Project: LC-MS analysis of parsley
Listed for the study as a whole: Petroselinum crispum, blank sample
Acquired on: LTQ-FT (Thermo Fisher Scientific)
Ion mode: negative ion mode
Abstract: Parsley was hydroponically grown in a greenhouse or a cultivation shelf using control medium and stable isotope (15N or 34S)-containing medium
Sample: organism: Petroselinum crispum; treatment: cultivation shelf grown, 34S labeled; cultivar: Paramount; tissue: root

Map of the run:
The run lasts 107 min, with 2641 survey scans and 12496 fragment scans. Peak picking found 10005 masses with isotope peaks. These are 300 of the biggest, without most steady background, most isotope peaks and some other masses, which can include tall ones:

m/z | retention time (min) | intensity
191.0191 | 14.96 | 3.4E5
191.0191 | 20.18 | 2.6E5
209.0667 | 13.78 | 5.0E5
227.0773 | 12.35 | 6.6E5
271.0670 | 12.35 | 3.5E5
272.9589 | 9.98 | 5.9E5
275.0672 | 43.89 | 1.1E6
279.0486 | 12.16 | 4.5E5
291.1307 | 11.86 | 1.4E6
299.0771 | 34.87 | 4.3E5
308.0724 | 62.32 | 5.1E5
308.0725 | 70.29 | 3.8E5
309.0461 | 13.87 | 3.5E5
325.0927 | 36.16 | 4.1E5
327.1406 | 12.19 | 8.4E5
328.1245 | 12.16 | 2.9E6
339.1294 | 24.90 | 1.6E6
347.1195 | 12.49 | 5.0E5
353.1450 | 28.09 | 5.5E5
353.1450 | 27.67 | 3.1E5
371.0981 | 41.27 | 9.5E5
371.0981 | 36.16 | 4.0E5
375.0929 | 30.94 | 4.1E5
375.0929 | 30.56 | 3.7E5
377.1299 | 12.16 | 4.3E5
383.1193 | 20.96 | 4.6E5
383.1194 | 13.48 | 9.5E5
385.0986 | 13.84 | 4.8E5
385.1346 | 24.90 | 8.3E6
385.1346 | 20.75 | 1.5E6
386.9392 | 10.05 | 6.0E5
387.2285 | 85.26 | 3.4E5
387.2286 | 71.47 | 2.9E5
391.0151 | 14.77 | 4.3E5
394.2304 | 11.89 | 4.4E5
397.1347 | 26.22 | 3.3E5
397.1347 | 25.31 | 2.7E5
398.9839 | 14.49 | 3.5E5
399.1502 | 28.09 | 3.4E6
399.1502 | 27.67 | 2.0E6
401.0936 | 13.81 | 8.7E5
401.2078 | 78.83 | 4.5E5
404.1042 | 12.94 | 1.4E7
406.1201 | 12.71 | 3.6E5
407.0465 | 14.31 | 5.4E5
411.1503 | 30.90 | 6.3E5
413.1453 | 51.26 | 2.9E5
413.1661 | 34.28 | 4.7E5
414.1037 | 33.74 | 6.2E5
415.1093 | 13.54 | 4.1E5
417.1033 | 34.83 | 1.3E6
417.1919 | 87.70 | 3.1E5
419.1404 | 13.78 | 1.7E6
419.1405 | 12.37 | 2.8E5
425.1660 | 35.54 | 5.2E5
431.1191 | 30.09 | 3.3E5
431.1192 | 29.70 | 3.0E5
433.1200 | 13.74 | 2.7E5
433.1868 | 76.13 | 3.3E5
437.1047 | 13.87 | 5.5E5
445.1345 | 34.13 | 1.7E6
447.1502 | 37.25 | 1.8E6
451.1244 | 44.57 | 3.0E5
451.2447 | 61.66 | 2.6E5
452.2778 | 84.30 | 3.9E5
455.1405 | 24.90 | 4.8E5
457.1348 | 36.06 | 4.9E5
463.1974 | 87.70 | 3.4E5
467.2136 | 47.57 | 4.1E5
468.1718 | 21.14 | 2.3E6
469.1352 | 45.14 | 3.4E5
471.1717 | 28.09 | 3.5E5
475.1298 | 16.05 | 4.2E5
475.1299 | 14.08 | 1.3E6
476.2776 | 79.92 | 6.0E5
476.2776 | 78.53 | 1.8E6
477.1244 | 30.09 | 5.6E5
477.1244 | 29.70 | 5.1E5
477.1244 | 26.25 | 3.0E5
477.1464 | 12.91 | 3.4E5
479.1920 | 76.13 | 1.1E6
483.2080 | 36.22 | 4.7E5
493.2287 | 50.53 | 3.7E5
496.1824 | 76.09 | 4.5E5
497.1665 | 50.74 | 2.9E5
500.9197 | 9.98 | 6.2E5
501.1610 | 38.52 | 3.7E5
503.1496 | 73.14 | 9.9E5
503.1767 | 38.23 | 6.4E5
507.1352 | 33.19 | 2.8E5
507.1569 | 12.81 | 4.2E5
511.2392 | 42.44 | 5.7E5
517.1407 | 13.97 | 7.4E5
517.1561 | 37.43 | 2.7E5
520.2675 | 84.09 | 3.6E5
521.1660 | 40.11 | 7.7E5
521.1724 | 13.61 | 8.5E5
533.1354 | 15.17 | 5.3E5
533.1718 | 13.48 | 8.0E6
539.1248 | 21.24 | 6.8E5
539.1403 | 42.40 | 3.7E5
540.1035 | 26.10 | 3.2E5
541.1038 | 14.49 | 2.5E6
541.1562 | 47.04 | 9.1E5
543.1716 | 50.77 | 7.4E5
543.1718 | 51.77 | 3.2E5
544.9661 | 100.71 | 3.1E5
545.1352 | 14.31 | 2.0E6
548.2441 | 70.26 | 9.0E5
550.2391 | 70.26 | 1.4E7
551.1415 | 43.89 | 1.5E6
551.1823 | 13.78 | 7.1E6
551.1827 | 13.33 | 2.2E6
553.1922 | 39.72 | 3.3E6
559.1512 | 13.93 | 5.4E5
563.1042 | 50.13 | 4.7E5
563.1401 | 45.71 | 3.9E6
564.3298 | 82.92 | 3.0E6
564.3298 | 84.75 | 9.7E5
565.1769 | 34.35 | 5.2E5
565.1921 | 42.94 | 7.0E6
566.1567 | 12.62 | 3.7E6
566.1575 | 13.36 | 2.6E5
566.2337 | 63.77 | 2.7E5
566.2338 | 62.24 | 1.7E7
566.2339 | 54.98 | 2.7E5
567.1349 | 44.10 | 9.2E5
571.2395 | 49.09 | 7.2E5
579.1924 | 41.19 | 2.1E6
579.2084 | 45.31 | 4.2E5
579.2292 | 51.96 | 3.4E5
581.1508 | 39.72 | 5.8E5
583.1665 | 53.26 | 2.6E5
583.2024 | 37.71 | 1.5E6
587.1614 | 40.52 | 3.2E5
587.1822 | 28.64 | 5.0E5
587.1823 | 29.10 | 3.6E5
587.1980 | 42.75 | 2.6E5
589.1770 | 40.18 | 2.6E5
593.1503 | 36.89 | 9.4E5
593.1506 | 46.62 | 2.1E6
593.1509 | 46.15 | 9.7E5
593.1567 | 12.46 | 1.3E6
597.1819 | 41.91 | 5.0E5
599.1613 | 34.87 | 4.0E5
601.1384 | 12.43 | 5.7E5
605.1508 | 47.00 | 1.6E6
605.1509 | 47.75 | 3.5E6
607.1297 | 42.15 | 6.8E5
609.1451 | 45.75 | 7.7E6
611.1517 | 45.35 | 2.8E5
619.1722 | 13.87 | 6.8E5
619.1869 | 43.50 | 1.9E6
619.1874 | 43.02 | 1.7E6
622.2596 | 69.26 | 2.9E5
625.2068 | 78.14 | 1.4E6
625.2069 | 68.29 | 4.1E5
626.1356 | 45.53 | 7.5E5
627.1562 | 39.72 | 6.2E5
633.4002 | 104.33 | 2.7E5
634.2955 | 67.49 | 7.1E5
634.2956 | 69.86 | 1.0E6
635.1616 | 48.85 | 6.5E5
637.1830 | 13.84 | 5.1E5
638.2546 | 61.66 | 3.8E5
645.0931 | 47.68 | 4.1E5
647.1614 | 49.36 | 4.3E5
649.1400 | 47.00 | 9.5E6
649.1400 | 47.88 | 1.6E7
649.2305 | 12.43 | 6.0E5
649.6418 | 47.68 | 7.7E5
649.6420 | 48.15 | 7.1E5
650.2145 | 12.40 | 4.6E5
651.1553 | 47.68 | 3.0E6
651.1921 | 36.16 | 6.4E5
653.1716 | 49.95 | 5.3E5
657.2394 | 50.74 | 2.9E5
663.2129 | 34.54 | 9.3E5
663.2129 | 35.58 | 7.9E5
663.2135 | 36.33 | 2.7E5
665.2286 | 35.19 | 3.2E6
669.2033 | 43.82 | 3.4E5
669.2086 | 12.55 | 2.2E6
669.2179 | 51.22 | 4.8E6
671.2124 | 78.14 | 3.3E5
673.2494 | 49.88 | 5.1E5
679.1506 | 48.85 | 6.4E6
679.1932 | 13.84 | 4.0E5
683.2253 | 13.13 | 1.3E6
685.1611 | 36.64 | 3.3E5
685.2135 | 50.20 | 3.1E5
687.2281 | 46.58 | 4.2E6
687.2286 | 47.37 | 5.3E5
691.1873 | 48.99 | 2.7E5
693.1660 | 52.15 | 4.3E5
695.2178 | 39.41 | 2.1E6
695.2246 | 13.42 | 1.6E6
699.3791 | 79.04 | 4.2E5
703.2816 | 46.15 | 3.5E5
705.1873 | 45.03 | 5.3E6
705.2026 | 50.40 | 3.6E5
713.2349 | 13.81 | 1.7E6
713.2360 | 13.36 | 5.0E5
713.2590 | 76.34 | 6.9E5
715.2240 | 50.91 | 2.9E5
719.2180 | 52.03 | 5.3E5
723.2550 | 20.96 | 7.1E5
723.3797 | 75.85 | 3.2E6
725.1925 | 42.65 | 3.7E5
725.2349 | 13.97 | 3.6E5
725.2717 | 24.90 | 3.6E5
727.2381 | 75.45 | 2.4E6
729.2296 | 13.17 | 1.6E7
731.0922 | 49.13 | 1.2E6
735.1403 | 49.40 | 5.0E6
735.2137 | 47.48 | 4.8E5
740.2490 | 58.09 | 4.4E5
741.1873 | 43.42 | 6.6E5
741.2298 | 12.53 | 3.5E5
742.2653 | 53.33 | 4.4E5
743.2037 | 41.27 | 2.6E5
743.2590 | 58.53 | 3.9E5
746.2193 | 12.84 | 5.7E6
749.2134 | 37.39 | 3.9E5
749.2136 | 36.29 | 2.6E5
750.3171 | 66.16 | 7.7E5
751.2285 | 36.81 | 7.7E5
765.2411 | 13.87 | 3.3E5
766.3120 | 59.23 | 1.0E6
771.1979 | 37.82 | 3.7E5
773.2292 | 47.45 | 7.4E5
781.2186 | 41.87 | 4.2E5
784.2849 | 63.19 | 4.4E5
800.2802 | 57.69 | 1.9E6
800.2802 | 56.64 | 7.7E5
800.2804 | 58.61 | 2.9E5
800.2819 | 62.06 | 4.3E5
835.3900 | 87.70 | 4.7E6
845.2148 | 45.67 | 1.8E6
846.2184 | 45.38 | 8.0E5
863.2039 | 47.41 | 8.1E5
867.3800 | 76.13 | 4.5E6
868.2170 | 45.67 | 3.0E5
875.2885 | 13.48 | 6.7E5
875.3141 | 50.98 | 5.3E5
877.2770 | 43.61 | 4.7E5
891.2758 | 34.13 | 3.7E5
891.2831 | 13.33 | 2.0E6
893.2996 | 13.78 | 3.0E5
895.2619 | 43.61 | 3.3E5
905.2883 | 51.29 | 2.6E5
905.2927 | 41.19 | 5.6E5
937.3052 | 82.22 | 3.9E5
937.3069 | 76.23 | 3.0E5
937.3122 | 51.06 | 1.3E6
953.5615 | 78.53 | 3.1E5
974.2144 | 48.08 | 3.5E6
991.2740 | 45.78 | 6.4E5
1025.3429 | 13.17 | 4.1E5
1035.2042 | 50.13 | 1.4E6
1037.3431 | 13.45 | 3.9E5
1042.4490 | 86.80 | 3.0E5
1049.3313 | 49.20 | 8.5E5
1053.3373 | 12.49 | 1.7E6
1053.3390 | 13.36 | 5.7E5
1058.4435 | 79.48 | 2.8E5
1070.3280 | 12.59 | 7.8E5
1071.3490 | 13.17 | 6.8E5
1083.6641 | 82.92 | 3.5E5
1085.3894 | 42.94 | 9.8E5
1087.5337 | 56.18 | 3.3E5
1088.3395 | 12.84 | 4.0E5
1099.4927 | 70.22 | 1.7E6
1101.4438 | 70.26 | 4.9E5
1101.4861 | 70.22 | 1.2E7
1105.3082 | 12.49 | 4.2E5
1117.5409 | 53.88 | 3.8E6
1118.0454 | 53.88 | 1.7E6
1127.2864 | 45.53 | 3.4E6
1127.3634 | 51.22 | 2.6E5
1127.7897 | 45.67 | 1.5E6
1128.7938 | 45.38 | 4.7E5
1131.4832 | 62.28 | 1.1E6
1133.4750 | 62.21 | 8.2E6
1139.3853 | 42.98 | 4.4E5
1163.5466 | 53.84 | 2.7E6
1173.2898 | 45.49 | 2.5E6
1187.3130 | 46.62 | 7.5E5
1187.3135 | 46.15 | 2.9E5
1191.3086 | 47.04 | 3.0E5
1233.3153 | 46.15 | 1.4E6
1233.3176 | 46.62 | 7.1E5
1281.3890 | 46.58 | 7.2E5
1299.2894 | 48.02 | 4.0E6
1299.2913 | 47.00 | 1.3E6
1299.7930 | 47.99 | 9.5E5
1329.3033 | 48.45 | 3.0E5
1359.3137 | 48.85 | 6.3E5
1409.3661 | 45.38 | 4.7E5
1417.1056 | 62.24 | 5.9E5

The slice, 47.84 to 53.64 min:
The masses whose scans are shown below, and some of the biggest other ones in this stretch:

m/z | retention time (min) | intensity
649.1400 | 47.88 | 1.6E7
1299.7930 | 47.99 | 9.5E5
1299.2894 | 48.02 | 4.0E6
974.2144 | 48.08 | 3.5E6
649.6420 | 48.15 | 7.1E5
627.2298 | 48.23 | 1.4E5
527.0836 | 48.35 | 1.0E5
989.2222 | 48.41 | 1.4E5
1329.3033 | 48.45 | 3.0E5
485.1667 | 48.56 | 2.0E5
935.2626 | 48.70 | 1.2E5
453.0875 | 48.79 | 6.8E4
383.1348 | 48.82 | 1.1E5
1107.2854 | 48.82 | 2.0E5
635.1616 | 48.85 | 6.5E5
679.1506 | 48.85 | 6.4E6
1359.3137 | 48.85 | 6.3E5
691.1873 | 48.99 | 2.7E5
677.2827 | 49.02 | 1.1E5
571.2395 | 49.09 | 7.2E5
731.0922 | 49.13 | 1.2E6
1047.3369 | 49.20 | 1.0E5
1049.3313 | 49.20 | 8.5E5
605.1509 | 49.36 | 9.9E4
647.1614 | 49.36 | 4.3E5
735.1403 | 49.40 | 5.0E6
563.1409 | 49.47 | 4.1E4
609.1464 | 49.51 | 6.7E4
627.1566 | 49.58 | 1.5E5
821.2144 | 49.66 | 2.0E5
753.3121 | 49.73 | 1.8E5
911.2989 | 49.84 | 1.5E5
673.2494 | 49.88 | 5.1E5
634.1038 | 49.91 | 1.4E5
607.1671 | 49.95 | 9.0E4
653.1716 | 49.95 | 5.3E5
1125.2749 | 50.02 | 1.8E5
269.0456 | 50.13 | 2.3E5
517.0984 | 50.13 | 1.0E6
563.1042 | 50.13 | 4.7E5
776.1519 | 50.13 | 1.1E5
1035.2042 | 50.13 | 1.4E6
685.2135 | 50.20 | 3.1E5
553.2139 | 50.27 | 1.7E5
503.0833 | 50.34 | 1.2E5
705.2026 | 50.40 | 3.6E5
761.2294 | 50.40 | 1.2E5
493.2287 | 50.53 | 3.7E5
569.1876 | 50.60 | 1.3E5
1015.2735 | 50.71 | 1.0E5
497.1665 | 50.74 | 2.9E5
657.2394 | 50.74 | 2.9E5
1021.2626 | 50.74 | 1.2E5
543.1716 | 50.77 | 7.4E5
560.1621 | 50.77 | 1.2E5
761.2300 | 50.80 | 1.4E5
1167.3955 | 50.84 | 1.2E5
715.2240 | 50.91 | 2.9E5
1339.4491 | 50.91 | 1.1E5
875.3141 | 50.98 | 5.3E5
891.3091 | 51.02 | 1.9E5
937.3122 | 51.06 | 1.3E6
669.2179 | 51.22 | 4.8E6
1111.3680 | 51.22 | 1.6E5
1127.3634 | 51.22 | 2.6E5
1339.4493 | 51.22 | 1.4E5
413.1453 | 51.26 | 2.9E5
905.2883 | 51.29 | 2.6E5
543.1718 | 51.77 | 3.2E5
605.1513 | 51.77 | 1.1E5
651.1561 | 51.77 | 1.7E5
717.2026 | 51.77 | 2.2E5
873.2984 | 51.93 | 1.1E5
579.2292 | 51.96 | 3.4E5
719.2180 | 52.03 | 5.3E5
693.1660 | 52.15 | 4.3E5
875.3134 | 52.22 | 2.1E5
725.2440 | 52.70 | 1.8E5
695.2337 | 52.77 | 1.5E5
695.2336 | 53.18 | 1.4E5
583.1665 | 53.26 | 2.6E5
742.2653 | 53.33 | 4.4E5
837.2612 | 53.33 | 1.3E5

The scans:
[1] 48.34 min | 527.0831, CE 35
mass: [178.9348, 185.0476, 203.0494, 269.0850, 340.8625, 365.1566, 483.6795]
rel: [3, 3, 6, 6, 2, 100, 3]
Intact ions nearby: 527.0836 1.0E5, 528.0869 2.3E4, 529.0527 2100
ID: Candidate ion formulas, none certain: C17H25N2O13P2-, score 0.37.

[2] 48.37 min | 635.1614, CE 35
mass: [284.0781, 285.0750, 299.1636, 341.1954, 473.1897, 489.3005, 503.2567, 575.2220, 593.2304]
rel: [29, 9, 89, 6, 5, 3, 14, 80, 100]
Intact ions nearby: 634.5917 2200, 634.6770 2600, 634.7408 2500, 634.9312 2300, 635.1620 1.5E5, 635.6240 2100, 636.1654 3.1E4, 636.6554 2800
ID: Ion formula probably C29H31O16-. A better scan would help confirm this. Some main peaks are unassigned, so the spectrum may be mixed.

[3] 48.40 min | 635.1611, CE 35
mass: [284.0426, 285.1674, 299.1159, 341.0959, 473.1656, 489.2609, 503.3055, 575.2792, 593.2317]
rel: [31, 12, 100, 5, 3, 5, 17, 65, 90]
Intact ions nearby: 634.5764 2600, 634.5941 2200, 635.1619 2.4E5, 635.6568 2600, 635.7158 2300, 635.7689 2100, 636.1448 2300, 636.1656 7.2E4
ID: Ion formula probably C29H31O16-. A better scan would help confirm this. Some main peaks are unassigned, so the spectrum may be mixed.

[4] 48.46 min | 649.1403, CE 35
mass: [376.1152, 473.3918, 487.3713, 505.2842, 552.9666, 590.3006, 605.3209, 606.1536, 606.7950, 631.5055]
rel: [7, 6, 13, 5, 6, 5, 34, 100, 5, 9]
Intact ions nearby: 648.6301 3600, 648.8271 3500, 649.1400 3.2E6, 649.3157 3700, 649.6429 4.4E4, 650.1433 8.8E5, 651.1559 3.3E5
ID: Ion formula probably C29H29O17-. A better scan would help confirm this. Some main peaks are unassigned, so the spectrum may be mixed.

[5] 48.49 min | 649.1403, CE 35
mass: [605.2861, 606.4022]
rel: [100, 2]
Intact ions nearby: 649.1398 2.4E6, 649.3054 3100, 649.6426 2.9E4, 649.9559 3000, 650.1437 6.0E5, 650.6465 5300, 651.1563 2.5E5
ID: Ion formula probably C29H29O17-. A better scan would help confirm this. Some main peaks are unassigned, so the spectrum may be mixed.

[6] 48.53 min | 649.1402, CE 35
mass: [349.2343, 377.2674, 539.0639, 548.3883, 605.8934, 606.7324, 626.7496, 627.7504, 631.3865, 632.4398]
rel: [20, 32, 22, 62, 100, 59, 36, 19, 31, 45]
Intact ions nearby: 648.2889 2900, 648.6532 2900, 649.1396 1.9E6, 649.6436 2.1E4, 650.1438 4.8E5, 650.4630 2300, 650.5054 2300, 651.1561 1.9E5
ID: Ion formula probably C29H29O17-. A better scan would help confirm this. Some main peaks are unassigned, so the spectrum may be mixed.

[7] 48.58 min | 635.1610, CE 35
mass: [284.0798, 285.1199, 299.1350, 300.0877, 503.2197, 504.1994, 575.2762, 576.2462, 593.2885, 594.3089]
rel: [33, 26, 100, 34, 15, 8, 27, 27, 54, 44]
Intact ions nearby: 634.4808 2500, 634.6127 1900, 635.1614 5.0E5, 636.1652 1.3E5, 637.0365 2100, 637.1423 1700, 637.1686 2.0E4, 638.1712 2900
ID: Ion formula probably C29H31O16-. A better scan would help confirm this. Some main peaks are unassigned, so the spectrum may be mixed.

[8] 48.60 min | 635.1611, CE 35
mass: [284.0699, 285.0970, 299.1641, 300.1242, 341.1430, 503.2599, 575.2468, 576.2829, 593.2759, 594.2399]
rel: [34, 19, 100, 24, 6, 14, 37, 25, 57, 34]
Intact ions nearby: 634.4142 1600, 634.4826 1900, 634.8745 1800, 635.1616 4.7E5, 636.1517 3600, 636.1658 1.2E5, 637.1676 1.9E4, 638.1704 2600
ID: Ion formula probably C29H31O16-. A better scan would help confirm this.

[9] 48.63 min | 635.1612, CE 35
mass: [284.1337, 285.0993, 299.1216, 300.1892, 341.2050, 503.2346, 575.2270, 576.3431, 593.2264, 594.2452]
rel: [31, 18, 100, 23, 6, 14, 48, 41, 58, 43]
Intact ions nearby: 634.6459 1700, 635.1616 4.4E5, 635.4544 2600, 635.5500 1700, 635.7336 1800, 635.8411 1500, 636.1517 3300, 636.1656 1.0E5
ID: Ion formula probably C29H31O16-. A better scan would help confirm this. Some main peaks are unassigned, so the spectrum may be mixed.

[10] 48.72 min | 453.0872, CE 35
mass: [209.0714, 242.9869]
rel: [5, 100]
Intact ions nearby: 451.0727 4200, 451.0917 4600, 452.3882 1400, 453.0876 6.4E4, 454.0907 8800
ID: Likely inorganic or metal-containing ion.

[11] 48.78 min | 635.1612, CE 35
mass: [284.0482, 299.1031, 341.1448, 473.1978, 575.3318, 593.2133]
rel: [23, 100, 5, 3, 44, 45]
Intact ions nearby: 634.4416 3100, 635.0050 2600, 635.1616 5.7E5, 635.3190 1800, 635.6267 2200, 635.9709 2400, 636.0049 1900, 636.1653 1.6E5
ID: Ion formula probably C29H31O16-. Some main peaks are unassigned, so the spectrum may be mixed.

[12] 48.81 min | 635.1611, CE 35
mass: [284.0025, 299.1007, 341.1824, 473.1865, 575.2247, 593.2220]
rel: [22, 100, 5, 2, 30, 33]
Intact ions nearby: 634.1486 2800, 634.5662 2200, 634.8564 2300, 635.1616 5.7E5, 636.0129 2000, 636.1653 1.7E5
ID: Composition C29H31O16-; not identified further. A better scan would help confirm this.

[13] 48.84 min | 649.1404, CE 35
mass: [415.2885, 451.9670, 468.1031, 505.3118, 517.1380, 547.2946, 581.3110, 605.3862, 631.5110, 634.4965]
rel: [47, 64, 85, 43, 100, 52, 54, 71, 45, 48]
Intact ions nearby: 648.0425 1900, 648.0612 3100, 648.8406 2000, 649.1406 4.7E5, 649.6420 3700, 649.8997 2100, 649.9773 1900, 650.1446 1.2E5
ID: Ion formula probably C29H29O17-. Some main peaks are unassigned, so the spectrum may be mixed.

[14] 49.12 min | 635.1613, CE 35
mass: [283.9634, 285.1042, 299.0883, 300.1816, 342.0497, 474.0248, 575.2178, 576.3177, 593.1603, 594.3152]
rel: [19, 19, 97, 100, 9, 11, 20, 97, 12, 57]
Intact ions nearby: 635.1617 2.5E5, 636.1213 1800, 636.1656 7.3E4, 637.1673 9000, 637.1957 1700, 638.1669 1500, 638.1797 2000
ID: Composition C29H31O16-; not identified further. A better scan would help confirm this. Some main peaks are unassigned, so the spectrum may be mixed.

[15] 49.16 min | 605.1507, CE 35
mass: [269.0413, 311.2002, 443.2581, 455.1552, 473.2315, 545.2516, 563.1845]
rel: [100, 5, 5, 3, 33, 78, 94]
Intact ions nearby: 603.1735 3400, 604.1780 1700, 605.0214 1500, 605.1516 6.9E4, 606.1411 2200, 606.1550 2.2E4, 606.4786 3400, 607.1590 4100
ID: Ion formula probably C28H29O15-. A better scan would help confirm this. Some main peaks are unassigned, so the spectrum may be mixed.

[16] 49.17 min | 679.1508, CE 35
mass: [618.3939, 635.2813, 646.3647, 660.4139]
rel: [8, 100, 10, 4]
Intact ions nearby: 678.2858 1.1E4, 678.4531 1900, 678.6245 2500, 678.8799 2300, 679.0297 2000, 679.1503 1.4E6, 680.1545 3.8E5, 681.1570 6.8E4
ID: Composition C30H31O18-; not identified further. A better scan would help confirm this. Some main peaks are unassigned, so the spectrum may be mixed.

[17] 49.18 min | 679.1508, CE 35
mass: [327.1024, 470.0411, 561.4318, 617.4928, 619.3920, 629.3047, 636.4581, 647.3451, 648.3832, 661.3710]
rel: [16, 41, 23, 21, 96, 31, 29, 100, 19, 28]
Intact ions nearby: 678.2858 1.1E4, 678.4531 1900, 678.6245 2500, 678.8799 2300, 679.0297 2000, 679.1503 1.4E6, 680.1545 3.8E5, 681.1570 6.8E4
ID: Ion formula probably C30H31O18-. Some main peaks are unassigned, so the spectrum may be mixed.

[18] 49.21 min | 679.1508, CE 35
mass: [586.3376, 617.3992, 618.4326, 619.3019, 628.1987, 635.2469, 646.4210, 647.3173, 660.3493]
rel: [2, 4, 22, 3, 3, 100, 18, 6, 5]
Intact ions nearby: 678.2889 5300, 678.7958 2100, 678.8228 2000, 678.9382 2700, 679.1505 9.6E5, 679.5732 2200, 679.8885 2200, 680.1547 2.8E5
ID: Composition C30H31O18-; not identified further. A better scan would help confirm this. Some main peaks are unassigned, so the spectrum may be mixed.

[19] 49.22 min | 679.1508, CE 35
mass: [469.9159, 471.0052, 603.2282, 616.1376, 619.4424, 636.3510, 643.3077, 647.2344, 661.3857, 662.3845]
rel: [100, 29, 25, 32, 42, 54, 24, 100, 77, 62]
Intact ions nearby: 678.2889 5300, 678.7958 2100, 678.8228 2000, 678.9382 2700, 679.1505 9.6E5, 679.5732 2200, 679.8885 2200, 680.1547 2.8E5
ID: Ion formula probably C30H31O18-. Some main peaks are unassigned, so the spectrum may be mixed.

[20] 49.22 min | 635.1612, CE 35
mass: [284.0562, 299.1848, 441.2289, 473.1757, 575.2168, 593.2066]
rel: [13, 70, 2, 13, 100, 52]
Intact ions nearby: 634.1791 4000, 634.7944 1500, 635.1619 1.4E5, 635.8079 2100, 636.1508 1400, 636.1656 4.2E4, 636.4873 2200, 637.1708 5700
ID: Ion formula probably C29H31O16-. A better scan would help confirm this. Some main peaks are unassigned, so the spectrum may be mixed.

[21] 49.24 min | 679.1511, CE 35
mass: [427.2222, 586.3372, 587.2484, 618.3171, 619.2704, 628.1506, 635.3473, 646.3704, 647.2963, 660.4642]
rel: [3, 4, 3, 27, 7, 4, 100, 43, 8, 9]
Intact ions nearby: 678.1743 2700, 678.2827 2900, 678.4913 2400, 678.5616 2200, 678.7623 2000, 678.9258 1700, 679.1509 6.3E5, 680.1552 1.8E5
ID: Ion formula probably C30H31O18-. Some main peaks are unassigned, so the spectrum may be mixed.

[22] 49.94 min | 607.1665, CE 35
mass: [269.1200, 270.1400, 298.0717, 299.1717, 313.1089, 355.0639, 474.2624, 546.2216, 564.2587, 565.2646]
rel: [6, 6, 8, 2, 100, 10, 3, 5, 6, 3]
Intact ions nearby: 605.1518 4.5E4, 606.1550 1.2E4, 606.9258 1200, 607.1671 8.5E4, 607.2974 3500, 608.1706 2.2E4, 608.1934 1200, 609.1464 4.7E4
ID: Ion formula probably C28H31O15-.
Assigned peaks:
- 313.1089: C18H17O5-

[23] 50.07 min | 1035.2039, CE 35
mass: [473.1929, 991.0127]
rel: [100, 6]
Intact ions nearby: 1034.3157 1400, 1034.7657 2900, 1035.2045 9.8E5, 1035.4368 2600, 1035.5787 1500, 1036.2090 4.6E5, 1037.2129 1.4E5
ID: Composition C48H43O26-; not identified further.
Assigned peaks:
- 473.1929: C36H25O-

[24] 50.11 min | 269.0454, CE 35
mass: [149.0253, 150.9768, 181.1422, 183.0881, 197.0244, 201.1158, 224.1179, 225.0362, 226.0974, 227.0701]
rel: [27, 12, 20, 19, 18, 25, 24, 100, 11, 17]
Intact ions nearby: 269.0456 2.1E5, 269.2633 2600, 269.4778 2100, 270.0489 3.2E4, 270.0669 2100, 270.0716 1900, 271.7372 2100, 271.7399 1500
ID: Ion formula probably C15H9O5-. Some main peaks are unassigned, so the spectrum may be mixed.

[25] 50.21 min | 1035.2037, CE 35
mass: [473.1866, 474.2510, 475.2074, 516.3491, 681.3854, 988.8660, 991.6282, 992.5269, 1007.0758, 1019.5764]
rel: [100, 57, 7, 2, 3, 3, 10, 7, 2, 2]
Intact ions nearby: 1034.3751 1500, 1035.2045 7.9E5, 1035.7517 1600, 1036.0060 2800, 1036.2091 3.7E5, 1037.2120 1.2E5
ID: Ion formula probably C48H43O26-.

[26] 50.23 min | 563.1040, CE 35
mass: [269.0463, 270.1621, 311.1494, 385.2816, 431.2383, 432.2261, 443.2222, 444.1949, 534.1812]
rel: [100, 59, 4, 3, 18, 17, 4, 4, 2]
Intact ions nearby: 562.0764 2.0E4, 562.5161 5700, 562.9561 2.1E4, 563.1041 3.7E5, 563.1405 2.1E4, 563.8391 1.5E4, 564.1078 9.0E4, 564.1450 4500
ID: Candidate ion formulas, none certain: C17H29N2O15P2-, score 0.15.

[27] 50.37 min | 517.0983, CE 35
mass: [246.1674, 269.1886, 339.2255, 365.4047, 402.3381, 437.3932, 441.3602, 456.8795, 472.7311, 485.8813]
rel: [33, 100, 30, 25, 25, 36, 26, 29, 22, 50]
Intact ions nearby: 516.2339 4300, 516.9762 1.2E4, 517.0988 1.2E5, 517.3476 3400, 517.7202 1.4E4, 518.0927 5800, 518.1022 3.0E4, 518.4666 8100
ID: Ion formula probably C24H21O13-. Some main peaks are unassigned, so the spectrum may be mixed.

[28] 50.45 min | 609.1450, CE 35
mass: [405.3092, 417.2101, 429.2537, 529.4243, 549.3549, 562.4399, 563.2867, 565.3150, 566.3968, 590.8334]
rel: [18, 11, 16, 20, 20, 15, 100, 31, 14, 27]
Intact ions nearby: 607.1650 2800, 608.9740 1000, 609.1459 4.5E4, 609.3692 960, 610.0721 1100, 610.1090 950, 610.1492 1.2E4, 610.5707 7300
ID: Ion formula probably C27H29O16-. Some main peaks are unassigned, so the spectrum may be mixed.

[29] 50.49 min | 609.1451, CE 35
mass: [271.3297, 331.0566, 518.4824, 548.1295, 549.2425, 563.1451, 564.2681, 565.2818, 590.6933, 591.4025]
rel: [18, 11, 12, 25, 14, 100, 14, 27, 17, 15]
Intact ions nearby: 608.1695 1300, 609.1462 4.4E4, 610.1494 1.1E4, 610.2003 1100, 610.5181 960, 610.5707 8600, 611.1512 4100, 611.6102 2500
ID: Composition C27H29O16-; not identified further. Some main peaks are unassigned, so the spectrum may be mixed.

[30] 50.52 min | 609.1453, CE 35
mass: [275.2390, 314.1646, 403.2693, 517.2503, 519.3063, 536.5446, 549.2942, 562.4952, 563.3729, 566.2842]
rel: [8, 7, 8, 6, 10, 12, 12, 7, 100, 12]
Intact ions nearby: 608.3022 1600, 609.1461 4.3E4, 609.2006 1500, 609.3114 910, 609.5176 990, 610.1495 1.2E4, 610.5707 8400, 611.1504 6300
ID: Composition C27H29O16-; not identified further. Some main peaks are unassigned, so the spectrum may be mixed.

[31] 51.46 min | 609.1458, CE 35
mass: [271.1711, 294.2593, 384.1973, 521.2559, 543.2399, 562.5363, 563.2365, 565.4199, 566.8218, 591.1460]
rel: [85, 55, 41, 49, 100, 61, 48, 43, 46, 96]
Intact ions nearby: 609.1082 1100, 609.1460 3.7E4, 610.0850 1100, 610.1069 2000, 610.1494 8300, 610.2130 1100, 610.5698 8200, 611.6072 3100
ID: Ion formula probably C27H29O16-. Some main peaks are unassigned, so the spectrum may be mixed.

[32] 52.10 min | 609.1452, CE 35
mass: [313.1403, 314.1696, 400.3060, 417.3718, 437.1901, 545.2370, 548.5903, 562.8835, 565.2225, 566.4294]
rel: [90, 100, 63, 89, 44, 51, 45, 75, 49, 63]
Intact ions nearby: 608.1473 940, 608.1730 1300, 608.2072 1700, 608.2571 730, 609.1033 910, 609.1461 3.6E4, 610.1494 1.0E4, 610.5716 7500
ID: Composition C27H29O16-; not identified further. A better scan would help confirm this. Some main peaks are unassigned, so the spectrum may be mixed.

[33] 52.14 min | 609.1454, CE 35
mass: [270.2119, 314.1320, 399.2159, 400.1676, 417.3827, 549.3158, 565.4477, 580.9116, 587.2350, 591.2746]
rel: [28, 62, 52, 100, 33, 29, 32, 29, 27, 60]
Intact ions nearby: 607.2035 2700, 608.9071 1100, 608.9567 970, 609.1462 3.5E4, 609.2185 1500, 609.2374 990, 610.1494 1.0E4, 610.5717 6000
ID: Composition C27H29O16-; not identified further. Some main peaks are unassigned, so the spectrum may be mixed.

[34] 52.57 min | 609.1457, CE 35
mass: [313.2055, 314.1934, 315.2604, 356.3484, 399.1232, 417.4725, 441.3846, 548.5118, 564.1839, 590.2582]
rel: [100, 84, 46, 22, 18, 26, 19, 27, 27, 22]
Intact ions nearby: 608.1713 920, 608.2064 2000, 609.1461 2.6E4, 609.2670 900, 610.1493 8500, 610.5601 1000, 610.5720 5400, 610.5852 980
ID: Ion formula probably C27H29O16-. A better scan would help confirm this. Some main peaks are unassigned, so the spectrum may be mixed.

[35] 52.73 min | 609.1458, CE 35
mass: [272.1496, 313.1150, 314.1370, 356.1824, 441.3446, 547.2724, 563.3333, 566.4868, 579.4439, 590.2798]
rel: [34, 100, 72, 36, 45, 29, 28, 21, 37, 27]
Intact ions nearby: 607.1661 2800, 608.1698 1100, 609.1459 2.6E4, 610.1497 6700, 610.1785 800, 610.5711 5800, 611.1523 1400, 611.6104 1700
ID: Composition C27H29O16-; not identified further. Some main peaks are unassigned, so the spectrum may be mixed.

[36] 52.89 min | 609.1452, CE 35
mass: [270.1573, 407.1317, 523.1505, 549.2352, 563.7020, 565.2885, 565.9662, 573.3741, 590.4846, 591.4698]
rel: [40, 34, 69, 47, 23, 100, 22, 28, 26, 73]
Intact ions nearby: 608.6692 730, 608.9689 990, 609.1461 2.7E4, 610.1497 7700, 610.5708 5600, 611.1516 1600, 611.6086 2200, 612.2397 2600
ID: Ion formula probably C27H29O16-. Some main peaks are unassigned, so the spectrum may be mixed.

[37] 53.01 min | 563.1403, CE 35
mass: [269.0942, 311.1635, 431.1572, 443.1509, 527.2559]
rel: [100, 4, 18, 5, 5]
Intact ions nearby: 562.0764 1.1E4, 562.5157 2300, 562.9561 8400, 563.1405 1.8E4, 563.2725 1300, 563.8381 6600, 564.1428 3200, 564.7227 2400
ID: Ion formula probably C26H27O14-. This ion alone may not settle the call. Some main peaks are unassigned, so the spectrum may be mixed. The spectrum may be mixed.

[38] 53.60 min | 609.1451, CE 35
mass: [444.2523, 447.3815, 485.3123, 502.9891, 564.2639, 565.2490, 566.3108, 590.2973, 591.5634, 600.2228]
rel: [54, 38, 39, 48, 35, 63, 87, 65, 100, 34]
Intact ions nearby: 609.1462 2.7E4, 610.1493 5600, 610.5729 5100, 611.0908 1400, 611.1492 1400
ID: Ion formula probably C27H29O16-. Some main peaks are unassigned, so the spectrum may be mixed.

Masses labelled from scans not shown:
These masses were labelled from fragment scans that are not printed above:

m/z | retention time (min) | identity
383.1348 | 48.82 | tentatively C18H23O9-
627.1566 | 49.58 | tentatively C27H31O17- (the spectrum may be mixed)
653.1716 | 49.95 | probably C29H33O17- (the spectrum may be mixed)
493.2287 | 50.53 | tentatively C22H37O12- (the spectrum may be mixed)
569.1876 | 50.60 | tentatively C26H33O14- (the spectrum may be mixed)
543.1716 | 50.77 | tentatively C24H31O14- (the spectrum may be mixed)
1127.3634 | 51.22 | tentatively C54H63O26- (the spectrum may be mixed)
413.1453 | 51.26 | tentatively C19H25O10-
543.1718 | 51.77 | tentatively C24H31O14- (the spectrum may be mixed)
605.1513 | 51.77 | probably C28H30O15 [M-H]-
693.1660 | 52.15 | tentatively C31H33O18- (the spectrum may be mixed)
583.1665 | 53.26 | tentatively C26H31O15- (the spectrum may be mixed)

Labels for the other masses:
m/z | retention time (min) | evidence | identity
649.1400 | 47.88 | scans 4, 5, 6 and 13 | tentatively C29H29O17- (the spectrum may be mixed)
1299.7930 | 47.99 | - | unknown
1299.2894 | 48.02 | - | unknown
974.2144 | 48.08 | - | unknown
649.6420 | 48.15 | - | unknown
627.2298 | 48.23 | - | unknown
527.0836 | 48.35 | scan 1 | unknown
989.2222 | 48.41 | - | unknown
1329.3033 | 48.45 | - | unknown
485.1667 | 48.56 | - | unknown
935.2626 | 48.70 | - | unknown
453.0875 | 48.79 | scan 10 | probably an inorganic or metal-containing ion
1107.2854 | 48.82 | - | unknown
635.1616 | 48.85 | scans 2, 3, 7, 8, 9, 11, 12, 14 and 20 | tentatively C29H31O16- (the spectrum may be mixed)
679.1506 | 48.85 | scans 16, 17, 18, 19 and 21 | probably C30H31O18- (the spectrum may be mixed)
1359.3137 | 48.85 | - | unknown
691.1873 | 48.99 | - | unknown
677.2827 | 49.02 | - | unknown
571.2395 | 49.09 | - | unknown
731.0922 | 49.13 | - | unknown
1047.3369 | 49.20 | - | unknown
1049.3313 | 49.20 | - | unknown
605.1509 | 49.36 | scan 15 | tentatively C28H29O15- (the spectrum may be mixed)
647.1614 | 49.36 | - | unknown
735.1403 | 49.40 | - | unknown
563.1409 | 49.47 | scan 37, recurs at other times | tentatively C26H27O14- (the spectrum may be mixed) (perhaps background, or a peak's tail)
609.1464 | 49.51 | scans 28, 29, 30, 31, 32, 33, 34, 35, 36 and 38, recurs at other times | tentatively C27H29O16- (the spectrum may be mixed) (perhaps background, or a peak's tail)
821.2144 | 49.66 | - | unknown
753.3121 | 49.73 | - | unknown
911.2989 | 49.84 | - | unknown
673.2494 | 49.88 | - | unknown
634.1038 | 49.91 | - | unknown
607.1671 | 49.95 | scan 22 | tentatively C28H31O15-
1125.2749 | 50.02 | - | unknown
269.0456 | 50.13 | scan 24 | tentatively C15H9O5- (the spectrum may be mixed)
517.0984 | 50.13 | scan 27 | tentatively C24H21O13- (the spectrum may be mixed)
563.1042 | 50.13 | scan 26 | unknown
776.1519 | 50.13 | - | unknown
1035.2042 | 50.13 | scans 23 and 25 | C48H43O26-
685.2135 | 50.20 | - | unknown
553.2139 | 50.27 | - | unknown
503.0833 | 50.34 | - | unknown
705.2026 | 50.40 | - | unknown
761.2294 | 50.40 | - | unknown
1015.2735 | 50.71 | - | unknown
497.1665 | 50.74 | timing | probably [M-H]- of the molecule that gives 543.1716 (tentatively C23H30O12)
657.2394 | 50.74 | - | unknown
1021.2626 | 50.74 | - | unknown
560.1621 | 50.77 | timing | probably [M+NO3]- of the molecule that gives 543.1716 (tentatively C23H30O12)
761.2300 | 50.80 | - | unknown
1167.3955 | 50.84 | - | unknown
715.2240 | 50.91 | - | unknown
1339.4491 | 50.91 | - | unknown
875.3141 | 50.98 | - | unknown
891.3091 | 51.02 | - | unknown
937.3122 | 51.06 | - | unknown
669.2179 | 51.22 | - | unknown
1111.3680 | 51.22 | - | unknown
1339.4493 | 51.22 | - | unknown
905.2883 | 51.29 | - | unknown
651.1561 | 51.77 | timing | probably [M+HCOO]- of the molecule that gives 605.1513 (C28H30O15)
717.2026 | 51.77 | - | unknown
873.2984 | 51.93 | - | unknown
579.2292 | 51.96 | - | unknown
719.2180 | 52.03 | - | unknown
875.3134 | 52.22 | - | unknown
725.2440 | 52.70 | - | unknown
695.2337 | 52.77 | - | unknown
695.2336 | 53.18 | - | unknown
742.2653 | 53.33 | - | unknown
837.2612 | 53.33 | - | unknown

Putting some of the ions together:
- At 50.77 min, 3 masses probably come from one molecule, C23H30O12: 543.1716 [M+HCOO]-, 497.1665 [M-H]- and 560.1621 [M+NO3]-.
- At 51.77 min, 2 masses probably come from one molecule, C28H30O15: 605.1513 [M-H]- and 651.1561 [M+HCOO]-.